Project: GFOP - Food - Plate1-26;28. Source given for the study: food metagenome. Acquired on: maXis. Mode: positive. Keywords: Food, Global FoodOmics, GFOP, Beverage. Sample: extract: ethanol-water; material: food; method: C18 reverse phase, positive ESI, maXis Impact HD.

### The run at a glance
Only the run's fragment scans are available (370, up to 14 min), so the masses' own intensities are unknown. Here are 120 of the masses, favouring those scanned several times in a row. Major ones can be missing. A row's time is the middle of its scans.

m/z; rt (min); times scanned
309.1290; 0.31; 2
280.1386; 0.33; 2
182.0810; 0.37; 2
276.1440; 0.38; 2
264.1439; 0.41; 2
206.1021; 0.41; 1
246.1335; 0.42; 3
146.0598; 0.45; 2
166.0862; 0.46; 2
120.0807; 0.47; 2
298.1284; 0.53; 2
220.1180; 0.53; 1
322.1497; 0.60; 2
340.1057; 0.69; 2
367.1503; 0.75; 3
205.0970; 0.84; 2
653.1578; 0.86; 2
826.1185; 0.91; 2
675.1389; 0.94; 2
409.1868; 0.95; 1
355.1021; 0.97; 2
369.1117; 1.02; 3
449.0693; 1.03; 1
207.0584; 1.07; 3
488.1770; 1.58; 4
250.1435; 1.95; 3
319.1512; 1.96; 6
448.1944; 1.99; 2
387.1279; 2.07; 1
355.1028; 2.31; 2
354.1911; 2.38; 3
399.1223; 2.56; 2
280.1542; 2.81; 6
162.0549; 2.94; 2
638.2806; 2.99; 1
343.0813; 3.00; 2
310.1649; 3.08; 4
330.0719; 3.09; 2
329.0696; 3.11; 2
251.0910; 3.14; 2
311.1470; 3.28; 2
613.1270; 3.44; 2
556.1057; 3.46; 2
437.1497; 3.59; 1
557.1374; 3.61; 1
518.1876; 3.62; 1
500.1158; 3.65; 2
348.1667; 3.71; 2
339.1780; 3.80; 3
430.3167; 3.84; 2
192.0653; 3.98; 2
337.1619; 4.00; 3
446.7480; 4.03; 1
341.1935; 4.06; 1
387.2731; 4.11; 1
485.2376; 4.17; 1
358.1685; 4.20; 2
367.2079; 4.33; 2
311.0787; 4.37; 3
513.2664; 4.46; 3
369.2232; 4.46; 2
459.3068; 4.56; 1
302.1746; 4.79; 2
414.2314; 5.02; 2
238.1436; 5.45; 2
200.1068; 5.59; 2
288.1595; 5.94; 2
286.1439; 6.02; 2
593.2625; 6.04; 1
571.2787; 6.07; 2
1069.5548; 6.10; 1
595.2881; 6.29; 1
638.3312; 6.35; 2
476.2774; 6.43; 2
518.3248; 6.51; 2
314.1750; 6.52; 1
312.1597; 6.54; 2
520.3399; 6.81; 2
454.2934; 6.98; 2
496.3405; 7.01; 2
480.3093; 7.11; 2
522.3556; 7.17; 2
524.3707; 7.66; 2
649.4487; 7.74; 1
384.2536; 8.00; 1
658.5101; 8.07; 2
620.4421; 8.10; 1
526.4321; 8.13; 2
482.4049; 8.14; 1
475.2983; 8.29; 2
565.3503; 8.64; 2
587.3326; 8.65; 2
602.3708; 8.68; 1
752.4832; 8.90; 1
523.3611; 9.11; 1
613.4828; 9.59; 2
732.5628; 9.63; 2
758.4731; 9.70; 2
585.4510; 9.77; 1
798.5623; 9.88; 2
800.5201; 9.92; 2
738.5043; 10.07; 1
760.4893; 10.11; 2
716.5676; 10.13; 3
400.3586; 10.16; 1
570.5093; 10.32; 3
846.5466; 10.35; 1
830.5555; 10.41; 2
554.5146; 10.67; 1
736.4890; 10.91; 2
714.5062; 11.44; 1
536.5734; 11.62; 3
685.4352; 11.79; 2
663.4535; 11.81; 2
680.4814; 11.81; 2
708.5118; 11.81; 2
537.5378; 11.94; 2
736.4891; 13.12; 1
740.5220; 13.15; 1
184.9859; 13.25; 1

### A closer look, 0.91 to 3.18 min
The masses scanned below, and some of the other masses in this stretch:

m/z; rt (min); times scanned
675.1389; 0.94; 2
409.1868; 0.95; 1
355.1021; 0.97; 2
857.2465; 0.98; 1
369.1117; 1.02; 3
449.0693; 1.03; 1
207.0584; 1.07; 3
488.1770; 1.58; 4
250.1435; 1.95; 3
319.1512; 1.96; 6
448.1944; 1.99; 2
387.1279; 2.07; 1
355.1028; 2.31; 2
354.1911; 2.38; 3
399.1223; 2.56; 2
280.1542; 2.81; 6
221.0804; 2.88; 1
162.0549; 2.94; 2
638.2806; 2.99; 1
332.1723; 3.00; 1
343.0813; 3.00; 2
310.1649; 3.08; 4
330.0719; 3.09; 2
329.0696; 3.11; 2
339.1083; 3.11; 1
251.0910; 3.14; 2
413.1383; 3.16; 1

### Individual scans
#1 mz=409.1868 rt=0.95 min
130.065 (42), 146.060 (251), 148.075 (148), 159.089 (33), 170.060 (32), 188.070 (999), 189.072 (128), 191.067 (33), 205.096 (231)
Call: Ion formula C22H25N4O4+; adduct and structure open.
Annotated peaks:
  m/z 130.065 C9H8N+
  m/z 146.060 C9H8NO+
  m/z 148.075 C9H10NO+
  m/z 188.070 C11H10NO2+
  m/z 205.096 C11H13N2O2+

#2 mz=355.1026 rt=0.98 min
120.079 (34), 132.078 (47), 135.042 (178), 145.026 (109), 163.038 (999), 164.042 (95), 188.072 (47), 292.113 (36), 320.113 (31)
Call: [M+H]+ of C16H18O9; probably Chlorogenic Acid, O=C(C=Cc1ccc(O)c(O)c1)OC1CC(O)(C(=O)O)CC(O)C1O or a near isomer. Another ion of the same compound would help confirm this.
Annotated peaks:
  m/z 163.038 C9H7O3+ loss of C7H12O6

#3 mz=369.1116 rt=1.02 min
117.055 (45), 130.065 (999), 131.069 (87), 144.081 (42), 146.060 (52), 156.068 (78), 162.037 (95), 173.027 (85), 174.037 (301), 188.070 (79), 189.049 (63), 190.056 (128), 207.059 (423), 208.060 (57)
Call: [M+H]+ of C16H20N2O6S, probably 3-Indolylmethyldesulfoglucosinolate, OCC1OC(SC(Cc2c[nH]c3ccccc23)=NO)C(O)C(O)C1O.
Annotated peaks:
  m/z 117.055 C5H9O3+
  m/z 130.065 C9H8N+ indolylmethyl (quinolinium)
  m/z 144.081 C10H10N+
  m/z 146.060 C9H8NO+
  m/z 162.037 C9H8NS+
  m/z 173.027 C7H9O3S+ loss of C9H12N2O3
  m/z 174.037 C10H8NS+ loss of C6H13NO6
  m/z 188.070 C11H10NO2+ loss of C5H11NO4S
  m/z 189.049 C10H9N2S+ loss of C6H12O6
  m/z 190.056 C10H10N2S+•
  m/z 207.059 C10H11N2OS+ loss of C6H10O5
Ranked candidates for C16H20N2O6S [M+H]+:
  3-Indolylmethyldesulfoglucosinolate, OCC1OC(SC(Cc2c[nH]c3ccccc23)=NO)C(O)C(O)C1O (0.76)
  none of these (0.24)

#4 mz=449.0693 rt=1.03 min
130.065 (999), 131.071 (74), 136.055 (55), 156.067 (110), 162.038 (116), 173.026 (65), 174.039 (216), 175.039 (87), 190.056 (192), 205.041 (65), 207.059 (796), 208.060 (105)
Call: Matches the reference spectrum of Indolylmethyl glucosinolate. Formula C16H20N2O9S2, ion [M+H]+, structure O=S(=O)(O)ON=C(Cc1c[nH]c2ccccc12)SC1OC(CO)C(O)C(O)C1O.
Annotated peaks:
  m/z 130.065 C9H8N+ indolylmethyl (quinolinium)
  m/z 156.067 C10H8N2+•
  m/z 173.026 C7H9O3S+
  m/z 174.039 C6H8NO5+
  m/z 190.056 C10H10N2S+•
  m/z 207.059 C10H11N2OS+

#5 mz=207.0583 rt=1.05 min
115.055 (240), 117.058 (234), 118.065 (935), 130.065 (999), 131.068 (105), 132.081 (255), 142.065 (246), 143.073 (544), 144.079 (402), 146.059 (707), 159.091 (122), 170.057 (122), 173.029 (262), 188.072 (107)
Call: Likely formula C10H10N2OS ([M+H]+, ion C10H11N2OS+).
Annotated peaks:
  m/z 115.055 C9H7+ loss of CH4N2OS
  m/z 117.058 C8H7N+•
  m/z 118.065 C8H8N+ loss of C2H3NOS
  m/z 130.065 C9H8N+ loss of CH3NOS
  m/z 132.081 C9H10N+ loss of CHNOS
  m/z 142.065 C10H8N+ loss of H3NOS
  m/z 143.073 C10H9N+•
  m/z 146.059 C9H8NO+ loss of CH3NS
  m/z 159.091 C10H11N2+ loss of OS
  m/z 173.029 C10H7NS+•

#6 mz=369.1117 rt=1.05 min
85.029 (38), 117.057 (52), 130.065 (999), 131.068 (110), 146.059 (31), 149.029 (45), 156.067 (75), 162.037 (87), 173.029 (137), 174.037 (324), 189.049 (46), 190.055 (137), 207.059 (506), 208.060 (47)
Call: [M+H]+ of C16H20N2O6S, probably 3-Indolylmethyldesulfoglucosinolate, OCC1OC(SC(Cc2c[nH]c3ccccc23)=NO)C(O)C(O)C1O.
Annotated peaks:
  m/z 130.065 C9H8N+ indolylmethyl (quinolinium)
  m/z 162.037 C9H8NS+
  m/z 173.029 C10H7NS+•
  m/z 174.037 C10H8NS+ loss of C6H13NO6
  m/z 207.059 C10H11N2OS+ loss of C6H10O5
Ranked candidates for C16H20N2O6S [M+H]+:
  3-Indolylmethyldesulfoglucosinolate, OCC1OC(SC(Cc2c[nH]c3ccccc23)=NO)C(O)C(O)C1O (0.76)
  none of these (0.24)

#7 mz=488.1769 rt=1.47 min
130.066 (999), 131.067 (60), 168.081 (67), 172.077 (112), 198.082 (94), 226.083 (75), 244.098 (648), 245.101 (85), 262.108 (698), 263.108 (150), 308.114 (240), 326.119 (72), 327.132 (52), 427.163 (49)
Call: Likely formula C21H29NO12 ([M+H]+, ion C21H30NO12+). A better scan would help confirm this.
Annotated peaks:
  m/z 130.066 C9H8N+
  m/z 168.081 C12H10N+
  m/z 262.108 C14H16NO4+
  m/z 308.114 C15H18NO6+ loss of C6H12O6

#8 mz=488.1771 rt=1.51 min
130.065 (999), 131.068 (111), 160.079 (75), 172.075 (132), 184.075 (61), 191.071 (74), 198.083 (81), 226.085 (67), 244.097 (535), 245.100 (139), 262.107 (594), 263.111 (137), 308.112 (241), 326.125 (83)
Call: Likely formula C21H29NO12 ([M+H]+, ion C21H30NO12+). A better scan would help confirm this.
Annotated peaks:
  m/z 130.065 C9H8N+
  m/z 172.075 C11H10NO+
  m/z 184.075 C12H10NO+
  m/z 244.097 C14H14NO3+
  m/z 262.107 C14H16NO4+
  m/z 308.112 C15H18NO6+ loss of C6H12O6

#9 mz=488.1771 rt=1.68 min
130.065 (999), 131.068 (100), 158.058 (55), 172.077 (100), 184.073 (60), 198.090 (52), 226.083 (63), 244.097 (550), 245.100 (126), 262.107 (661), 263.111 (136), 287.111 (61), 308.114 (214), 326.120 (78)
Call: Likely formula C21H29NO12 ([M+H]+, ion C21H30NO12+). A better scan would help confirm this.
Annotated peaks:
  m/z 130.065 C9H8N+
  m/z 198.090 C13H12NO+
  m/z 244.097 C14H14NO3+
  m/z 262.107 C14H16NO4+

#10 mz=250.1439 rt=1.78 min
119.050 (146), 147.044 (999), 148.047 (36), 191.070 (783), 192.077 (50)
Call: [M]+ of C14H20NO3; best candidate, uncertain: 4-Coumaroylcholine, C[N+](C)(C)CCOC(=O)C=Cc1ccc(O)cc1. Likely class: Cinnamic acids and derivatives.
Annotated peaks:
  m/z 119.050 C8H7O+ loss of C6H13NO2
  m/z 147.044 C9H7O2+ loss of C5H13NO
  m/z 191.070 C11H11O3+ loss of C3H9N
Ranked candidates for C14H20NO3 [M]+:
  4-Coumaroylcholine, C[N+](C)(C)CCOC(=O)C=Cc1ccc(O)cc1 (0.61)
  none of these (0.39)

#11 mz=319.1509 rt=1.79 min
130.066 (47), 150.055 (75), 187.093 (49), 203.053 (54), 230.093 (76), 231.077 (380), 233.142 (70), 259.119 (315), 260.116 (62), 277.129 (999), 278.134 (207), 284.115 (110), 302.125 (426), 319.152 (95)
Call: Ion formula probably C14H19N6O3+.
Annotated peaks:
  m/z 130.066 C9H8N+ loss of C5H11N5O3
  m/z 150.055 C8H8NO2+ loss of C6H11N5O
  m/z 230.093 C12H12N3O2+ loss of C2H7N3O
  m/z 231.077 C12H11N2O3+ loss of C2H8N4
  m/z 259.119 C13H15N4O2+ loss of CH4N2O
  m/z 277.129 C13H17N4O3+ loss of CH2N2
  m/z 284.115 C14H14N5O2+ loss of H2O + NH3
  m/z 302.125 C14H16N5O3+ loss of NH3
  m/z 319.152 C14H19N6O3+ (precursor)

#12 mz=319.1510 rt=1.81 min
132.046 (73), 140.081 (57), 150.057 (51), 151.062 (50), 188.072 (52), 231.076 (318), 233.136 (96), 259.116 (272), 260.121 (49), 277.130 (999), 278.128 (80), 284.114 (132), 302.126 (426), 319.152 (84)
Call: Ion formula probably C14H19N6O3+.
Annotated peaks:
  m/z 151.062 C6H7N4O+ loss of C8H12N2O2
  m/z 231.076 C12H11N2O3+ loss of C2H8N4
  m/z 277.130 C13H17N4O3+ loss of CH2N2
  m/z 284.114 C14H14N5O2+ loss of H2O + NH3
  m/z 319.152 C14H19N6O3+ (precursor)

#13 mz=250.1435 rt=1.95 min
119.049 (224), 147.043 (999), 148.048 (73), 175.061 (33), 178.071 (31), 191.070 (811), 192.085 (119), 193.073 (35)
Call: [M]+ of C14H20NO3; best candidate, uncertain: 4-Coumaroylcholine, C[N+](C)(C)CCOC(=O)C=Cc1ccc(O)cc1.
Annotated peaks:
  m/z 119.049 C8H7O+ loss of C6H13NO2
  m/z 147.043 C9H7O2+ loss of C5H13NO
  m/z 191.070 C11H11O3+ loss of C3H9N
Ranked candidates for C14H20NO3 [M]+:
  4-Coumaroylcholine, C[N+](C)(C)CCOC(=O)C=Cc1ccc(O)cc1 (0.61)
  none of these (0.39)

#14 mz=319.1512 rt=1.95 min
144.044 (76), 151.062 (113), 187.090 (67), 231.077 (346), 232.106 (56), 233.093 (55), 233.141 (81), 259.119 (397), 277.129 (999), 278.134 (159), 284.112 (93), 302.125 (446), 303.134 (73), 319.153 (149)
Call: Ion formula probably C14H19N6O3+.
Annotated peaks:
  m/z 144.044 C9H6NO+ loss of C5H13N5O2
  m/z 231.077 C12H11N2O3+ loss of C2H8N4
  m/z 233.093 C12H13N2O3+ loss of C2H6N4
  m/z 259.119 C13H15N4O2+ loss of CH4N2O
  m/z 277.129 C13H17N4O3+ loss of CH2N2
  m/z 302.125 C14H16N5O3+ loss of NH3
  m/z 319.153 C14H19N6O3+ (precursor)

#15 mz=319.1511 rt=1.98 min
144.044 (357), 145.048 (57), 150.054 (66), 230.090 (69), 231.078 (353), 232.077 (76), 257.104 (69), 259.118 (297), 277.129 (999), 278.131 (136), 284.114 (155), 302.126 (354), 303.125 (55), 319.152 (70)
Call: Ion formula probably C14H19N6O3+.
Annotated peaks:
  m/z 144.044 C9H6NO+ loss of C5H13N5O2
  m/z 150.054 C8H8NO2+ loss of C6H11N5O
  m/z 257.104 C13H13N4O2+ loss of CH6N2O
  m/z 259.118 C13H15N4O2+ loss of CH4N2O
  m/z 277.129 C13H17N4O3+ loss of CH2N2
  m/z 284.114 C14H14N5O2+ loss of H2O + NH3
  m/z 302.126 C14H16N5O3+ loss of NH3
  m/z 319.152 C14H19N6O3+ (precursor)

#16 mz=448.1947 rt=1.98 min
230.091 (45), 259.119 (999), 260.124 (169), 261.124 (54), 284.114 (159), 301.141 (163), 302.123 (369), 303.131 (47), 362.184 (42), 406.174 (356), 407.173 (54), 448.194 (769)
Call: [M+H]+ of C19H25N7O6; best candidate, uncertain: NC1=NC2NCC(CNc3ccc(C(=O)NC(CCC(=O)O)C(=O)O)cc3)NC2C(=O)N1. Likely class: Carboxylic acids and derivatives.
Annotated peaks:
  m/z 259.119 C13H15N4O2+ loss of C6H11N3O4
  m/z 284.114 C14H14N5O2+ loss of C5H12N2O4
  m/z 301.141 C14H17N6O2+ loss of C5H9NO4
  m/z 302.123 C11H18N4O6+•
  m/z 303.131 C11H19N4O6+ loss of C8H7N3
  m/z 448.194 C19H26N7O6+ (precursor)
Ranked candidates for C19H25N7O6 [M+H]+:
  NC1=NC2NCC(CNc3ccc(C(=O)NC(CCC(=O)O)C(=O)O)cc3)NC2C(=O)N1 (0.57)
  none of these (0.43)

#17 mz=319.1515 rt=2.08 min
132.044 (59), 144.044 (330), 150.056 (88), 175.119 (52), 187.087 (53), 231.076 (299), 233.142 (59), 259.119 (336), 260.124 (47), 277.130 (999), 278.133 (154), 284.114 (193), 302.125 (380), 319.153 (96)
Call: Ion formula probably C14H19N6O3+. A better scan would help confirm this.
Annotated peaks:
  m/z 132.044 C8H6NO+ loss of C6H13N5O2
  m/z 144.044 C9H6NO+ loss of C5H13N5O2
  m/z 175.119 C6H15N4O2+ loss of C8H4N2O
  m/z 187.087 C11H11N2O+ loss of C3H8N4O2
  m/z 231.076 C12H11N2O3+ loss of C2H8N4
  m/z 259.119 C13H15N4O2+ loss of CH4N2O
  m/z 277.130 C13H17N4O3+ loss of CH2N2
  m/z 284.114 C14H14N5O2+ loss of H2O + NH3
  m/z 302.125 C14H16N5O3+ loss of NH3
  m/z 319.153 C14H19N6O3+ (precursor)

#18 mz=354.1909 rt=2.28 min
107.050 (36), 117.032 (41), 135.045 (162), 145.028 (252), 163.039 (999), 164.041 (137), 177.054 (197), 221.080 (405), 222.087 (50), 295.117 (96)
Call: Ion formula probably C18H28NO6+.
Annotated peaks:
  m/z 117.032 C8H5O+
  m/z 135.045 C8H7O2+
  m/z 145.028 C9H5O2+
  m/z 163.039 C9H7O3+ loss of C9H21NO3
  m/z 177.054 C10H9O3+ loss of C8H19NO3
  m/z 221.080 C12H13O4+ loss of C6H15NO2
  m/z 295.117 C15H19O6+ loss of C3H9N

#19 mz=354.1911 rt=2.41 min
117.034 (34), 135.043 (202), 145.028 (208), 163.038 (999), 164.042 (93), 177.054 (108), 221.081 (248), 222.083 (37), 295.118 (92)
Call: Ion formula probably C18H28NO6+.
Annotated peaks:
  m/z 135.043 C8H7O2+
  m/z 145.028 C9H5O2+
  m/z 163.038 C9H7O3+ loss of C9H21NO3
  m/z 177.054 C10H9O3+ loss of C8H19NO3
  m/z 221.081 C12H13O4+ loss of C6H15NO2
  m/z 295.118 C15H19O6+ loss of C3H9N

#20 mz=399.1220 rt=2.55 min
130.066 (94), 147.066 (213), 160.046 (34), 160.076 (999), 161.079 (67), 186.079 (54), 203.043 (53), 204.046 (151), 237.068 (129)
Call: Likely formula C17H22N2O7S ([M+H]+, ion C17H23N2O7S+).
Annotated peaks:
  m/z 130.066 C9H8N+
  m/z 147.066 C6H11O4+
  m/z 160.076 C10H10NO+
  m/z 237.068 C11H13N2O2S+ loss of C6H10O5
Ranked candidates for C17H22N2O7S [M+H]+:
  COc1cccc2[nH]cc(CC(=NO)SC3OC(CO)C(O)C(O)C3O)c12 (0.49)
  none of these (0.51)

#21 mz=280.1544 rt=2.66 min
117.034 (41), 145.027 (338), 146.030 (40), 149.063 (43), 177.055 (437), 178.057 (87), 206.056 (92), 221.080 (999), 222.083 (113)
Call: [M]+ of C15H22NO4, probably Feruloylcholine, COc1cc(C=CC(=O)OCC[N+](C)(C)C)ccc1O.
Annotated peaks:
  m/z 117.034 C8H5O+ loss of C7H17NO3
  m/z 145.027 C9H5O2+
  m/z 177.055 C10H9O3+ feruloyl acylium
  m/z 221.080 C12H13O4+ loss of C3H9N
Ranked candidates for C15H22NO4 [M]+:
  Feruloylcholine, COc1cc(C=CC(=O)OCC[N+](C)(C)C)ccc1O (0.77)
  COc1ccc(C=CC(=O)OCC[N+](C)(C)C)cc1O (0.05)
  none of these (0.18)

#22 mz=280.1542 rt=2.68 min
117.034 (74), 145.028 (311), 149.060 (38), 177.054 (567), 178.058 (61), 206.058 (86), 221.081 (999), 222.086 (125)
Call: [M]+ of C15H22NO4, probably Feruloylcholine, COc1cc(C=CC(=O)OCC[N+](C)(C)C)ccc1O.
Annotated peaks:
  m/z 145.028 C9H5O2+
  m/z 177.054 C10H9O3+ feruloyl acylium
  m/z 221.081 C12H13O4+ loss of C3H9N
Ranked candidates for C15H22NO4 [M]+:
  Feruloylcholine, COc1cc(C=CC(=O)OCC[N+](C)(C)C)ccc1O (0.77)
  COc1ccc(C=CC(=O)OCC[N+](C)(C)C)cc1O (0.05)
  none of these (0.18)

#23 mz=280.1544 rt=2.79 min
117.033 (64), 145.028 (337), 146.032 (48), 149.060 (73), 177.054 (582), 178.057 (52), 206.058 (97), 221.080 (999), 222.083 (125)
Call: [M]+ of C15H22NO4, probably Feruloylcholine, COc1cc(C=CC(=O)OCC[N+](C)(C)C)ccc1O.
Annotated peaks:
  m/z 117.033 C8H5O+ loss of C7H17NO3
  m/z 145.028 C9H5O2+
  m/z 149.060 C9H9O2+ loss of C6H13NO2
  m/z 177.054 C10H9O3+ feruloyl acylium
  m/z 221.080 C12H13O4+ loss of C3H9N
Ranked candidates for C15H22NO4 [M]+:
  Feruloylcholine, COc1cc(C=CC(=O)OCC[N+](C)(C)C)ccc1O (0.77)
  COc1ccc(C=CC(=O)OCC[N+](C)(C)C)cc1O (0.05)
  none of these (0.18)

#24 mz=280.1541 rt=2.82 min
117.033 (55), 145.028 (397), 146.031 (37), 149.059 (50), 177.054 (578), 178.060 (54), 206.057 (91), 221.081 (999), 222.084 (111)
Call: [M]+ of C15H22NO4, probably Feruloylcholine, COc1cc(C=CC(=O)OCC[N+](C)(C)C)ccc1O.
Annotated peaks:
  m/z 117.033 C8H5O+ loss of C7H17NO3
  m/z 145.028 C9H5O2+
  m/z 149.059 C9H9O2+ loss of C6H13NO2
  m/z 177.054 C10H9O3+ feruloyl acylium
  m/z 221.081 C12H13O4+ loss of C3H9N
Ranked candidates for C15H22NO4 [M]+:
  Feruloylcholine, COc1cc(C=CC(=O)OCC[N+](C)(C)C)ccc1O (0.77)
  COc1ccc(C=CC(=O)OCC[N+](C)(C)C)cc1O (0.05)
  none of these (0.18)

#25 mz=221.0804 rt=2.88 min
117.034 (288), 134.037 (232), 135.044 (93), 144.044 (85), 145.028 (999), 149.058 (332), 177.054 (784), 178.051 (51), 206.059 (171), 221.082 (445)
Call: Ion formula C12H13O4+; adduct and structure open.
Annotated peaks:
  m/z 117.034 C8H5O+ loss of C4H8O3
  m/z 134.037 C8H6O2+•
  m/z 135.044 C8H7O2+ loss of C4H6O2
  m/z 145.028 C9H5O2+ loss of C3H8O2
  m/z 177.054 C10H9O3+ loss of C2H4O
  m/z 221.082 C12H13O4+ (precursor)

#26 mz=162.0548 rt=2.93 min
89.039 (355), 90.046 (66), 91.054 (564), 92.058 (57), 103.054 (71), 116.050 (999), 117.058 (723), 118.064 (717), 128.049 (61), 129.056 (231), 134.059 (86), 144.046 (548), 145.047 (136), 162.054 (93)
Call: Putatively Indole-3-carboxylic acid (C9H7NO2, [M+H]+): O=C(O)c1c[nH]c2ccccc12.
Annotated peaks:
  m/z 89.039 C7H5+ loss of C2H3NO2
  m/z 91.054 C7H7+ loss of C2HNO2
  m/z 116.050 C8H6N+ loss of CH2O2
  m/z 117.058 C8H7N+•
  m/z 118.064 C8H8N+ loss of CO2
  m/z 162.054 C9H8NO2+ (precursor)

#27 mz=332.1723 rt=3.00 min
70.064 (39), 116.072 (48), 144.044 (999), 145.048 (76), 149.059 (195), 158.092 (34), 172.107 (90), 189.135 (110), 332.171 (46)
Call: Likely formula C16H21N5O3 ([M+H]+, ion C16H22N5O3+).
Annotated peaks:
  m/z 144.044 C9H6NO+ loss of C7H16N4O2
  m/z 149.059 C9H9O2+ loss of C7H13N5O
  m/z 172.107 C7H14N3O2+ loss of C9H8N2O
  m/z 189.135 C7H17N4O2+ loss of C9H5NO
  m/z 332.171 C16H22N5O3+ (precursor)
Ranked candidates for C16H21N5O3 [M+H]+:
  CN(CCCC(NC(=O)c1c[nH]c2ccccc12)C(=O)O)C(=N)N (in silico) (0.07)
  CN=C(N)NCCCC(NC(=O)c1c[nH]c2ccccc12)C(=O)O (in silico) (0.03)
  none of these (0.90)

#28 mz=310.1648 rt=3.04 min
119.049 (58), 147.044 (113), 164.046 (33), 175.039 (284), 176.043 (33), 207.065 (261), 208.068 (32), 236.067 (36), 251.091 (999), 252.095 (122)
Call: Sinapine, C16H24NO5, [M]+, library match (level 2). SMILES COc1cc(C=CC(=O)OCC[N+](C)(C)C)cc(OC)c1O.
Annotated peaks:
  m/z 119.049 C8H7O+ loss of C8H17NO4
  m/z 147.044 C9H7O2+ coumaroyl acylium
  m/z 207.065 C11H11O4+ loss of C5H13NO
  m/z 251.091 C13H15O5+ loss of C3H9N

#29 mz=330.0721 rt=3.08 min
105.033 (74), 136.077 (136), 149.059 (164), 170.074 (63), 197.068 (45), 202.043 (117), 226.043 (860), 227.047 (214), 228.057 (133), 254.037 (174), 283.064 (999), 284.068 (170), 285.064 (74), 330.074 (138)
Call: Ion formula probably C15H13N4O3S+. The selected precursor is its M+1 isotope peak.

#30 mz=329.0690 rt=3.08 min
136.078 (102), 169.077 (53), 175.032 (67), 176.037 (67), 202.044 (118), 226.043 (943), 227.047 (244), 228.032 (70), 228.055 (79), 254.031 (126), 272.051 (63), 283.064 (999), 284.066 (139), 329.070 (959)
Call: [M+H]+ of C15H12N4O3S; best candidate, uncertain: Cabbage identification factor 2, O=C(O)CNC(=O)C1CSc2ncc3c4ccccc4nc-3n21.
Annotated peaks:
  m/z 175.032 C9H7N2S+ loss of C6H6N2O3
  m/z 202.044 C10H8N3S+ loss of C5H5NO3
  m/z 226.043 C12H8N3S+ loss of C3H5NO3
  m/z 283.064 C14H11N4OS+ loss of CH2O2
  m/z 329.070 C15H13N4O3S+ (precursor)
Ranked candidates for C15H12N4O3S [M+H]+:
  Cabbage identification factor 2, O=C(O)CNC(=O)C1CSc2ncc3c4ccccc4nc-3n21 (0.63)
  none of these (0.37)

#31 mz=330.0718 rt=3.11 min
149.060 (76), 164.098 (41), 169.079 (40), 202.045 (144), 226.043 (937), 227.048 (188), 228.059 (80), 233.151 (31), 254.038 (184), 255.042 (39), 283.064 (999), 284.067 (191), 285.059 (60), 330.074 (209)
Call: Ion formula probably C15H13N4O3S+. The selected precursor is its M+1 isotope peak.

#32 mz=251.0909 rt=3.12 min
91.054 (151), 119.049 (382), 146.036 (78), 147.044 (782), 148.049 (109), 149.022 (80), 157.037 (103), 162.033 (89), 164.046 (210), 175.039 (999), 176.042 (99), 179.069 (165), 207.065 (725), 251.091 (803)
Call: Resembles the [M+H]+ spectrum of Sinapic acid (COc1cc(C=CC(=O)O)cc(OC)c1O, m/z 225.0757); the precursor differs by +C2H2. Ion C13H15O5+, neutral C13H14O5. Most simply C2H2 more (two carbons and a double bond), position undetermined. The formula is firmer than the structure.
Annotated peaks:
  m/z 119.049 C8H7O+ loss of C5H8O4
  m/z 147.044 C9H7O2+ loss of C4H8O3
  m/z 149.022 C8H5O3+ loss of C5H10O2
  m/z 164.046 C9H8O3+•
  m/z 175.039 C10H7O3+ loss of C3H8O2
  m/z 179.069 C10H11O3+ loss of C3H4O2
  m/z 207.065 C11H11O4+ loss of C2H4O
  m/z 251.091 C13H15O5+ (precursor)

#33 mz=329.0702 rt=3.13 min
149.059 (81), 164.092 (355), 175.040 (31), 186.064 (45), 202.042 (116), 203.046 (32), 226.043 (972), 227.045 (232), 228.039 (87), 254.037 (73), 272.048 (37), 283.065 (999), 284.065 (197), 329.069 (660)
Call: [M+H]+ of C15H12N4O3S; best candidate, uncertain: Cabbage identification factor 2, O=C(O)CNC(=O)C1CSc2ncc3c4ccccc4nc-3n21. Likely class: Carboxylic acids and derivatives.
Annotated peaks:
  m/z 149.059 C9H9O2+ loss of C6H4N4OS
  m/z 226.043 C12H8N3S+ loss of C3H5NO3
  m/z 283.065 C14H11N4OS+ loss of CH2O2
  m/z 329.069 C15H13N4O3S+ (precursor)
Ranked candidates for C15H12N4O3S [M+H]+:
  Cabbage identification factor 2, O=C(O)CNC(=O)C1CSc2ncc3c4ccccc4nc-3n21 (0.63)
  none of these (0.37)

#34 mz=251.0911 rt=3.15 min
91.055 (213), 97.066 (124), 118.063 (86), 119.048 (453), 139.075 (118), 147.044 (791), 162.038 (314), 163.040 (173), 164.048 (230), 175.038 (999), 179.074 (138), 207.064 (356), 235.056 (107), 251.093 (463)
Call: Mass differences fit C5H8O4 to 119.048. Fragments with one fitting formula: 91.055 C7H7+. Often a marker: 91.055 (benzyl or tropylium); isomers are possible.

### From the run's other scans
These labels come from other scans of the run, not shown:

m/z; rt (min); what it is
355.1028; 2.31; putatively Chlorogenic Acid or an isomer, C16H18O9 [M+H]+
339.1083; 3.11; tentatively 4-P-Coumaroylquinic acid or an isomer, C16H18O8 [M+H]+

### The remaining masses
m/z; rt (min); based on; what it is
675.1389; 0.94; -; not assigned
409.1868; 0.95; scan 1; C22H25N4O4+
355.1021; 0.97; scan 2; likely Chlorogenic Acid or an isomer, C16H18O9 [M+H]+
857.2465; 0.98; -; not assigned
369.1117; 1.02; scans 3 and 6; likely 3-Indolylmethyldesulfoglucosinolate, C16H20N2O6S [M+H]+
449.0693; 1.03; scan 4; putatively Indolylmethyl glucosinolate, C16H20N2O9S2 [M+H]+
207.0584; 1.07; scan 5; probably C10H10N2OS [M+H]+
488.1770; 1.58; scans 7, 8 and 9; probably C21H29NO12 [M+H]+
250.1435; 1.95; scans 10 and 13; tentatively 4-Coumaroylcholine, C14H20NO3 [M]+
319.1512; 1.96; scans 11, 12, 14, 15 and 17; tentatively C14H19N6O3+
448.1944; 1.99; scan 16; tentatively NC1=NC2NCC(CNc3ccc(C(=O)NC(CCC(=O)O)C(=O)O)cc3)NC2C(=O)N1, C19H25N7O6 [M+H]+
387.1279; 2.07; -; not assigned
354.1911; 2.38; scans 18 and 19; tentatively C18H28NO6+
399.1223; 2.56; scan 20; probably C17H22N2O7S [M+H]+
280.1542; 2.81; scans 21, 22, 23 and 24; likely Feruloylcholine, C15H22NO4 [M]+
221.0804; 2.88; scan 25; C12H13O4+
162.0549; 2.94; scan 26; putatively Indole-3-carboxylic acid, C9H7NO2 [M+H]+
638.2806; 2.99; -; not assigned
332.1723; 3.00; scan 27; probably C16H21N5O3 [M+H]+
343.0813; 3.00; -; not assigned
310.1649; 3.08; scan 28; putatively Sinapine, C16H24NO5 [M]+
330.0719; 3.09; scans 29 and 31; perhaps an isotope peak of C15H13N4O3S+
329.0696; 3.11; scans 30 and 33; tentatively Cabbage identification factor 2, C15H12N4O3S [M+H]+
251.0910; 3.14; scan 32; probably C13H14O5 [M+H]+
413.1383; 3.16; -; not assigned